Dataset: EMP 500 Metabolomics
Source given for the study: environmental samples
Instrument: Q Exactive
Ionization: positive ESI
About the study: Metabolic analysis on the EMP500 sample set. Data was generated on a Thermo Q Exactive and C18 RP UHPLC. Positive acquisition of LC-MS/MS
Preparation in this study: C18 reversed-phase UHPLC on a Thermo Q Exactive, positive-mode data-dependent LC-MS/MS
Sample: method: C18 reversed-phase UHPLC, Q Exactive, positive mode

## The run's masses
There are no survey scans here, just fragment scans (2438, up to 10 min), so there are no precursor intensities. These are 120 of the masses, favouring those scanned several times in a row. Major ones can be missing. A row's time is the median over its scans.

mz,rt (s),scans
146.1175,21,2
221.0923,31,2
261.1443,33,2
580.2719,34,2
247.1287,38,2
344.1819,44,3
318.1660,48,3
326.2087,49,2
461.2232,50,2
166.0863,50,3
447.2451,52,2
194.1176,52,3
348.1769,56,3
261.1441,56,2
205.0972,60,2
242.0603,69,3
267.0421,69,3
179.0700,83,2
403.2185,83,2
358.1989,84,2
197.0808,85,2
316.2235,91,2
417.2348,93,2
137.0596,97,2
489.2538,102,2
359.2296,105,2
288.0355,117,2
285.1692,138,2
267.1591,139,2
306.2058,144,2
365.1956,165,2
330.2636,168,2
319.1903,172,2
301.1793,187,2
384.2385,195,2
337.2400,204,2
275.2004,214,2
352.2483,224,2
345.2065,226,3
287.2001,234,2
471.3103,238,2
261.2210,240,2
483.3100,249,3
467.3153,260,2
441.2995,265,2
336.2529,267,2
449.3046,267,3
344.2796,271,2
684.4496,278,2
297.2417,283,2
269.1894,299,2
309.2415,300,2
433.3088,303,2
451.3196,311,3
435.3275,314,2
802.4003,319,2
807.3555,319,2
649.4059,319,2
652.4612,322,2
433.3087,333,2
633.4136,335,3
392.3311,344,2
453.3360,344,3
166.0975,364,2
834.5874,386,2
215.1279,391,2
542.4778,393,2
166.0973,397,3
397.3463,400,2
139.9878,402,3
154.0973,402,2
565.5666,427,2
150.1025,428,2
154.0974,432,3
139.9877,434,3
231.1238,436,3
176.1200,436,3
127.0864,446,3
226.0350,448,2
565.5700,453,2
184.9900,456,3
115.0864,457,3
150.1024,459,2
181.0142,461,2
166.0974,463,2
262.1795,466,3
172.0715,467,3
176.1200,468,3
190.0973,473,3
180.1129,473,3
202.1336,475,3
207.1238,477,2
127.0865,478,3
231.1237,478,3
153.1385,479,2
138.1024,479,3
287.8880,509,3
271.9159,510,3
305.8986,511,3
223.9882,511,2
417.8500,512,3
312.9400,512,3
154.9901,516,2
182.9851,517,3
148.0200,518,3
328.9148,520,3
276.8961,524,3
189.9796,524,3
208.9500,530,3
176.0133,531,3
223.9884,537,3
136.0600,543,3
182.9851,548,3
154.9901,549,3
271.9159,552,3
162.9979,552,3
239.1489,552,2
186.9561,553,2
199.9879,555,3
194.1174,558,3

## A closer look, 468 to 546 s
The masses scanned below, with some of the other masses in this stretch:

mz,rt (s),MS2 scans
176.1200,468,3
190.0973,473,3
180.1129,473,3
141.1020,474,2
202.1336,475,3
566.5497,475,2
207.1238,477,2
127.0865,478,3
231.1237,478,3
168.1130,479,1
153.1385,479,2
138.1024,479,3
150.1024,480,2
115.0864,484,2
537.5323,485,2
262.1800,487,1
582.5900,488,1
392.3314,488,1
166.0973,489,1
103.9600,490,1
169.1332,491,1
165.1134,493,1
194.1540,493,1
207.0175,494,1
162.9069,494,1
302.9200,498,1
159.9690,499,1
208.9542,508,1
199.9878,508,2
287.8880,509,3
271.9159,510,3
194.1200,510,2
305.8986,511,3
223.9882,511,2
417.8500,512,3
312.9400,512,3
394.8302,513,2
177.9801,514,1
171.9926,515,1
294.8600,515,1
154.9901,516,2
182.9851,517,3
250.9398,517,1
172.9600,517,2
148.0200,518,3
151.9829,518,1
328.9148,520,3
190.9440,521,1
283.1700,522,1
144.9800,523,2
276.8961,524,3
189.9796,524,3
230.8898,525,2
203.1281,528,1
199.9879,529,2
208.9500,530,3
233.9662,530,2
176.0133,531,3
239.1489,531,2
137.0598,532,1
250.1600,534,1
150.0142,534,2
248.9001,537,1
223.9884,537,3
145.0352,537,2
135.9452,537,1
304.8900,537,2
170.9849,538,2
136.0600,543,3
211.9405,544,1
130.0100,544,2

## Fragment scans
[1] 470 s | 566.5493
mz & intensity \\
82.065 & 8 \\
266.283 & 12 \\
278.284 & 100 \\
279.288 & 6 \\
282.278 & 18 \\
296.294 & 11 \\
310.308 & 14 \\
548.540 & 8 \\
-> Likely formula C36H71NO3 ([M+H]+, ion C36H72NO3+). Estimated probability 0.96.
Peak formulas, by exact mass: 548.540 = C36H70NO2+ | 296.294 = C19H38NO+ | 282.278 = C18H36NO+ | 278.284 = C19H36N+ | 266.283 = C18H36N+ | 82.065 = C5H8N+

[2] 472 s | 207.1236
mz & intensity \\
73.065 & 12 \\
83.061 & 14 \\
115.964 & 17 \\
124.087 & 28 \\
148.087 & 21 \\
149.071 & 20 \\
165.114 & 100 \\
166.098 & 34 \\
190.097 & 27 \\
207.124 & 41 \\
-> Composition C10H15N4O+; not identified further. Estimated probability 1.00.
Peak formulas, by exact mass: 207.124 = C10H15N4O+ (precursor) | 190.097 = C10H12N3O+ | 166.098 = C8H12N3O+ | 165.114 = C8H13N4+ | 149.071 = C8H9N2O+ | 148.087 = C8H10N3+ | 124.087 = C6H10N3+ | 83.061 = C4H7N2+ | 73.065 = C4H9O+

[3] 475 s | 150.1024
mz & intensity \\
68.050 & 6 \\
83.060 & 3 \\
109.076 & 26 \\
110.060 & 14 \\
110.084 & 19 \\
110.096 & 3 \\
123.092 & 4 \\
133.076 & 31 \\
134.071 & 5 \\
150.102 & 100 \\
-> Composition C8H12N3+; not identified further. Estimated probability 1.00.
Peak formulas, by exact mass: 150.102 = C8H12N3+ (precursor) | 134.071 = C7H8N3+ | 133.076 = C8H9N2+ | 123.092 = C7H11N2+ | 110.096 = C7H12N+ | 109.076 = C6H9N2+ | 83.060 = C4H7N2+ | 68.050 = C4H6N+

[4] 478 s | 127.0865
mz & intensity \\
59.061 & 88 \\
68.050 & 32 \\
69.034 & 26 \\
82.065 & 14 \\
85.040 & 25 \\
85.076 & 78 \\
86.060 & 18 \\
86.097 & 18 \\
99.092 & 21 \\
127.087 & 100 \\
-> Composition C6H11N2O+; not identified further. Estimated probability 1.00.
Peak formulas, by exact mass: 127.087 = C6H11N2O+ (precursor) | 99.092 = C5H11N2+ | 86.060 = C4H8NO+ | 85.076 = C4H9N2+ | 85.040 = C3H5N2O+ | 82.065 = C5H8N+ | 69.034 = C4H5O+ | 68.050 = C4H6N+ | 59.061 = C2H7N2+

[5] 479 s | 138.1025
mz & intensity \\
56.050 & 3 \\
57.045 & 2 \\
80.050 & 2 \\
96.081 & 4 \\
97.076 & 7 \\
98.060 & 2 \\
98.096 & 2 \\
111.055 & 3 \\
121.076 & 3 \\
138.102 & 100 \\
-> Composition C7H12N3+; not identified further. Estimated probability 1.00.
Peak formulas, by exact mass: 138.102 = C7H12N3+ (precursor) | 121.076 = C7H9N2+ | 98.096 = C6H12N+ | 97.076 = C5H9N2+ | 96.081 = C6H10N+ | 80.050 = C5H6N+ | 57.045 = C2H5N2+ | 56.050 = C3H6N+

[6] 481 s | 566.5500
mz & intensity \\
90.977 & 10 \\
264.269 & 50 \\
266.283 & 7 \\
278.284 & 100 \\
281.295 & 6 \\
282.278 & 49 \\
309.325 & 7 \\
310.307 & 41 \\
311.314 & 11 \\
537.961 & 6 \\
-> ceramide; Cer 36:1;O2; C36H71NO3; [M+H]+.
Peak formulas, by exact mass: 282.278 = C18H36NO+ | 278.284 = C19H36N+ | 266.283 = C18H36N+ | 264.269 = C18H34N+

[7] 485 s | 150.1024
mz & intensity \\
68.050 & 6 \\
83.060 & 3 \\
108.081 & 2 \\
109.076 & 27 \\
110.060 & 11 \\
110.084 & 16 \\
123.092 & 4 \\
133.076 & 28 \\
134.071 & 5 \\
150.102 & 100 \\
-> Composition C8H12N3+; not identified further. Estimated probability 1.00.
Peak formulas, by exact mass: 150.102 = C8H12N3+ (precursor) | 134.071 = C7H8N3+ | 133.076 = C8H9N2+ | 123.092 = C7H11N2+ | 109.076 = C6H9N2+ | 108.081 = C7H10N+ | 83.060 = C4H7N2+ | 68.050 = C4H6N+

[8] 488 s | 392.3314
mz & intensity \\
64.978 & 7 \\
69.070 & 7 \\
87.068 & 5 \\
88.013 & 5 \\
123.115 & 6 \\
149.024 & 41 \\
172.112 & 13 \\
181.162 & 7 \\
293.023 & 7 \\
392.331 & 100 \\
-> Low-mass fragments fit 172.112 C12H14N+, 69.070 C5H9+.

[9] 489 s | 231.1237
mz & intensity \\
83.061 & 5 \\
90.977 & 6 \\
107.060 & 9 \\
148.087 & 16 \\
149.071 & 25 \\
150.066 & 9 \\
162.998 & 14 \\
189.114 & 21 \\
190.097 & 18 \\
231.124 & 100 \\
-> Composition C12H15N4O+; not identified further. Estimated probability 1.00.
Peak formulas, by exact mass: 231.124 = C12H15N4O+ (precursor) | 190.097 = C10H12N3O+ | 189.114 = C10H13N4+ | 150.066 = C7H8N3O+ | 149.071 = C8H9N2O+ | 148.087 = C8H10N3+ | 107.060 = C6H7N2+ | 83.061 = C4H7N2+

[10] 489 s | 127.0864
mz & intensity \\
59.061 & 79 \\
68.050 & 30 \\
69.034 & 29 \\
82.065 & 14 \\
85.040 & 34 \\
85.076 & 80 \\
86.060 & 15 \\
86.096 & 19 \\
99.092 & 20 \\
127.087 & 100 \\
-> Composition C6H11N2O+; not identified further. Estimated probability 1.00.
Peak formulas, by exact mass: 127.087 = C6H11N2O+ (precursor) | 99.092 = C5H11N2+ | 86.060 = C4H8NO+ | 85.076 = C4H9N2+ | 85.040 = C3H5N2O+ | 82.065 = C5H8N+ | 69.034 = C4H5O+ | 68.050 = C4H6N+ | 59.061 = C2H7N2+

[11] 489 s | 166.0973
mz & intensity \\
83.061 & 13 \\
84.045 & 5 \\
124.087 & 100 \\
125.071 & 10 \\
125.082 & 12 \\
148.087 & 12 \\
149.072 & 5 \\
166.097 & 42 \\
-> Likely formula C8H11N3O ([M+H]+, ion C8H12N3O+). Estimated probability 0.89.
Peak formulas, by exact mass: 166.097 = C8H12N3O+ (precursor) | 149.072 = C8H9N2O+ | 148.087 = C8H10N3+ | 125.071 = C6H9N2O+ | 124.087 = C6H10N3+ | 84.045 = C4H6NO+ | 83.061 = C4H7N2+
Chance of each structure for C8H11N3O [M+H]+: N-(2,5-dimethylpyrimidin-4-yl)acetamide, CC(=O)Nc1nc(C)ncc1C (in silico) (9%) | CC(=O)Nc1cnc(C)nc1C (in silico) (4%) | CC(=O)Nc1nc(C)cnc1C (in silico) (4%) | something else (83%)

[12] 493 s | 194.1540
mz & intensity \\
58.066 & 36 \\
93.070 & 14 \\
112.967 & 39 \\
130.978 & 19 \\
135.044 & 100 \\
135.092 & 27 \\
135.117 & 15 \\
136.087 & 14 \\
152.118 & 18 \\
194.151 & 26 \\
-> Best ion formula, uncertain: C12H20NO+.

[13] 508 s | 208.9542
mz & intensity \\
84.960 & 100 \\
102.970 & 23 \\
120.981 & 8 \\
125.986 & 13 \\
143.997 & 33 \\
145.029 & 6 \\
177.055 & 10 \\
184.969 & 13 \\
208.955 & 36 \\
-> Likely inorganic or metal-containing ion. Estimated probability 0.80.

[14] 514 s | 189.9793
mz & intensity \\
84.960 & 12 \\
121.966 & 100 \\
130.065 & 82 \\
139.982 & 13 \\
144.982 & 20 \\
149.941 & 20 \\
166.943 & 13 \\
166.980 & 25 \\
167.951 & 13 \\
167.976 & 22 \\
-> Likely inorganic or metal-containing ion. Estimated probability 0.80.

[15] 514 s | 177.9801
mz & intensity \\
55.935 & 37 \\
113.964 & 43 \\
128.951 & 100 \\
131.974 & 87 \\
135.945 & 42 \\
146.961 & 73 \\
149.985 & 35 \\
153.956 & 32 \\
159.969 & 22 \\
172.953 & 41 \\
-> Likely inorganic or metal-containing ion. Estimated probability 0.80.

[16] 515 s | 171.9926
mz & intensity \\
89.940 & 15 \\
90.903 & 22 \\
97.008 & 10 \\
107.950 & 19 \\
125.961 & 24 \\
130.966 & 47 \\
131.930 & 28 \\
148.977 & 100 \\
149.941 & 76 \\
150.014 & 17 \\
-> Likely inorganic or metal-containing ion. Estimated probability 0.80.

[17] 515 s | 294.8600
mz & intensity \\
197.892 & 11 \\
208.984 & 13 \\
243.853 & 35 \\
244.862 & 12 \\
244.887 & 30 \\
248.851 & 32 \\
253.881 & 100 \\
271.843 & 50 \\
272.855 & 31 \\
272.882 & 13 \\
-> Likely inorganic or metal-containing ion. Estimated probability 0.80.

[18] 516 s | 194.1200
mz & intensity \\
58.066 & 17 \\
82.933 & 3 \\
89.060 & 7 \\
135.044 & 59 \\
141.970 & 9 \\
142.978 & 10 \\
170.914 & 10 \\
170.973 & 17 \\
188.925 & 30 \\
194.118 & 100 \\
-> Low-mass fragments fit 89.060 C4H9O2+, 58.066 C3H8N+.

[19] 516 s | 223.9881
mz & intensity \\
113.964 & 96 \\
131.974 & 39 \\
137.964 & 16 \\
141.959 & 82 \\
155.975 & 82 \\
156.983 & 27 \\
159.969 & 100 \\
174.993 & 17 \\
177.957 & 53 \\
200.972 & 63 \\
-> Likely inorganic or metal-containing ion. Estimated probability 0.80.

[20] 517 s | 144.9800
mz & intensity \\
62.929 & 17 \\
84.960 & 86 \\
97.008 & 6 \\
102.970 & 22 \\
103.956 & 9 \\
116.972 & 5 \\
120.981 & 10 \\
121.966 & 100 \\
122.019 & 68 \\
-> Likely inorganic or metal-containing ion. Estimated probability 0.80.

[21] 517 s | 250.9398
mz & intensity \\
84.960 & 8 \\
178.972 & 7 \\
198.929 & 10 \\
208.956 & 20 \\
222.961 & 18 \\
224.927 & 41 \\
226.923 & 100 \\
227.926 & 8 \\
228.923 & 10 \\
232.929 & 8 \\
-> Likely inorganic or metal-containing ion. Estimated probability 0.80.

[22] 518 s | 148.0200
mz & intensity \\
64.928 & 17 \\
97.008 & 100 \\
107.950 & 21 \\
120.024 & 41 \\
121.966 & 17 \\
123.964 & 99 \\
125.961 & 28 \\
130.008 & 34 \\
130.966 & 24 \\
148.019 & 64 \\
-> No annotation.

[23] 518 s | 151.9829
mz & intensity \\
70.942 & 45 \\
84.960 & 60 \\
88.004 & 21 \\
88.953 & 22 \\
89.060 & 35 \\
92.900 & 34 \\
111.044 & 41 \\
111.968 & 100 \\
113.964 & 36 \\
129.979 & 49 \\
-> Likely inorganic or metal-containing ion. Estimated probability 0.80.

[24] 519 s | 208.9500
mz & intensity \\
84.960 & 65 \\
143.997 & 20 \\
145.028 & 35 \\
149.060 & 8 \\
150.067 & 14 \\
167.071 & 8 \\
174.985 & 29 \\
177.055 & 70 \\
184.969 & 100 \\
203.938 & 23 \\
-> Unknown.

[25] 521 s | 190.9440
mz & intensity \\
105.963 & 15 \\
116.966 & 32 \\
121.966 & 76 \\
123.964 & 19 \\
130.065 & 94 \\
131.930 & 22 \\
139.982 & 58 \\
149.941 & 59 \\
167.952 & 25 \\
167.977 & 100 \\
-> Likely inorganic or metal-containing ion. Estimated probability 0.80.

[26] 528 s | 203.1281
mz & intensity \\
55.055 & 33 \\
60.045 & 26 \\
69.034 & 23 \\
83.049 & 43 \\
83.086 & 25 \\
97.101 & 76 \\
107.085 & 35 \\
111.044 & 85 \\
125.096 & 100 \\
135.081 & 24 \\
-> Low-mass fragments fit 125.096 C8H13O+, 97.101 C7H13+, 83.086 C6H11+, 83.049 C5H7O+, 69.034 C4H5O+, 55.055 C4H7+.

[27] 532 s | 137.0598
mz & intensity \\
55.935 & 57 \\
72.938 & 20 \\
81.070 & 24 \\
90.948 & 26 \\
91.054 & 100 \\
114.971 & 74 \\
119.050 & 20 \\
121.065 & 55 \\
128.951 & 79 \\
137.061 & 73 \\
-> Likely formula C8H8O2 ([M+H]+, ion C8H9O2+).

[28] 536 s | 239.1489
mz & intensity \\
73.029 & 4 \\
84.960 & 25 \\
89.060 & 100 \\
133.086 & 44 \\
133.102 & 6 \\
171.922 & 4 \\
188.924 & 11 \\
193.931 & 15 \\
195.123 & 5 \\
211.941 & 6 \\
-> Likely formula C10H22O6 ([M+H]+, ion C10H23O6+). Estimated probability 0.95.
Peak formulas, by exact mass: 195.123 = C8H19O5+ | 89.060 = C4H9O2+ | 73.029 = C3H5O2+

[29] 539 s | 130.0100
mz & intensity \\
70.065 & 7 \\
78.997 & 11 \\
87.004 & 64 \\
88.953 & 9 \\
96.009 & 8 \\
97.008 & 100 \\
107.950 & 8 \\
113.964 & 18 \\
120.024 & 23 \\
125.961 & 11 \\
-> Neutral losses: HNCO to 87.004.

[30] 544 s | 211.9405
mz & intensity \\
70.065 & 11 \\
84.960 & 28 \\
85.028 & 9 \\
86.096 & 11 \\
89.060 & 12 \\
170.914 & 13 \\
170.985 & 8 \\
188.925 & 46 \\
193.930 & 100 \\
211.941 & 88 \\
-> Neutral losses: H2O to 193.930.

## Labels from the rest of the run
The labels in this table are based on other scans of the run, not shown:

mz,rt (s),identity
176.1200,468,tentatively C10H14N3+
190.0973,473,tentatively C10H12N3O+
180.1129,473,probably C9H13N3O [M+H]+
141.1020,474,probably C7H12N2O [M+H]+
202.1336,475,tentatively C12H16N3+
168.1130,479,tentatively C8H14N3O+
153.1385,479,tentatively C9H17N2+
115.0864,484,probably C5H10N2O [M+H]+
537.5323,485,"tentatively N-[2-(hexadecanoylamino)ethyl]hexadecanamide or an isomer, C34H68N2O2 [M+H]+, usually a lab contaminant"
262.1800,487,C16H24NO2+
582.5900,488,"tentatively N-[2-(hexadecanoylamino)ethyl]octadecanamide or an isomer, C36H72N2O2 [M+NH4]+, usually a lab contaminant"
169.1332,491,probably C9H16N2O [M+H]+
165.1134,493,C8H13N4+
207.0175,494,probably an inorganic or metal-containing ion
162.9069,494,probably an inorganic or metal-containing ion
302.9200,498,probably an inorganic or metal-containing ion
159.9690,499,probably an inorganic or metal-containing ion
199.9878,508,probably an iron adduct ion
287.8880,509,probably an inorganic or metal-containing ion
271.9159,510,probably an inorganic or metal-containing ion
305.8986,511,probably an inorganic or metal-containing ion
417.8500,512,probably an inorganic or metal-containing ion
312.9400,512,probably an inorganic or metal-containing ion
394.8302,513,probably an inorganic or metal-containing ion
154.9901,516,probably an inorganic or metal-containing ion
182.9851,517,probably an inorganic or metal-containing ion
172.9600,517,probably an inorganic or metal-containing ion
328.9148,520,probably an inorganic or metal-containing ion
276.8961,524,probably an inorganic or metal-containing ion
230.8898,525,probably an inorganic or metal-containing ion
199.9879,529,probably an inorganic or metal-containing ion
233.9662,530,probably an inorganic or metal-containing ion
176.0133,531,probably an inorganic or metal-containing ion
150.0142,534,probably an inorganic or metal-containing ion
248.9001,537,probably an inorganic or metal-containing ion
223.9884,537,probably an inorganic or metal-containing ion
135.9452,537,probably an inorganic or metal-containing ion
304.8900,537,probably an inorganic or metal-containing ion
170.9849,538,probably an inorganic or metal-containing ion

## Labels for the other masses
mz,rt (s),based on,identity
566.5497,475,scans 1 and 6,"Cer 36:1;O2, C36H71NO3 [M+H]+"
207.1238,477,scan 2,C10H15N4O+
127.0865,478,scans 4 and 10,C6H11N2O+
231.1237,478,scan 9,C12H15N4O+
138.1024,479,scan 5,C7H12N3+
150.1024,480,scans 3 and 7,C8H12N3+
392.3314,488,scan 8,no label
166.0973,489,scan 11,probably C8H11N3O [M+H]+
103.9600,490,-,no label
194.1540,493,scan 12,tentatively C12H20NO+
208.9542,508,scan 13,probably an inorganic or metal-containing ion
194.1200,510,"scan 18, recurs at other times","no label (perhaps background, or a peak's tail)"
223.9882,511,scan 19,probably an inorganic or metal-containing ion
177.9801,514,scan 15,probably an inorganic or metal-containing ion
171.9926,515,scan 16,probably an inorganic or metal-containing ion
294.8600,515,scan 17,probably an inorganic or metal-containing ion
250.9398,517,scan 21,probably an inorganic or metal-containing ion
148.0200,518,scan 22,no label
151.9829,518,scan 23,probably an inorganic or metal-containing ion
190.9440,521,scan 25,probably an inorganic or metal-containing ion
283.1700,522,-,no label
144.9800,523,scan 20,probably an inorganic or metal-containing ion
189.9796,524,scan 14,probably an inorganic or metal-containing ion
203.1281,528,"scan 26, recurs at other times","no label (perhaps background, or a peak's tail)"
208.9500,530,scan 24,no label
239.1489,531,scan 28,probably C10H22O6 [M+H]+
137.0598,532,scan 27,probably C8H8O2 [M+H]+
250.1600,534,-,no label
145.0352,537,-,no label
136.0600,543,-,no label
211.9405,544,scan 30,no label
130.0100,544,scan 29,no label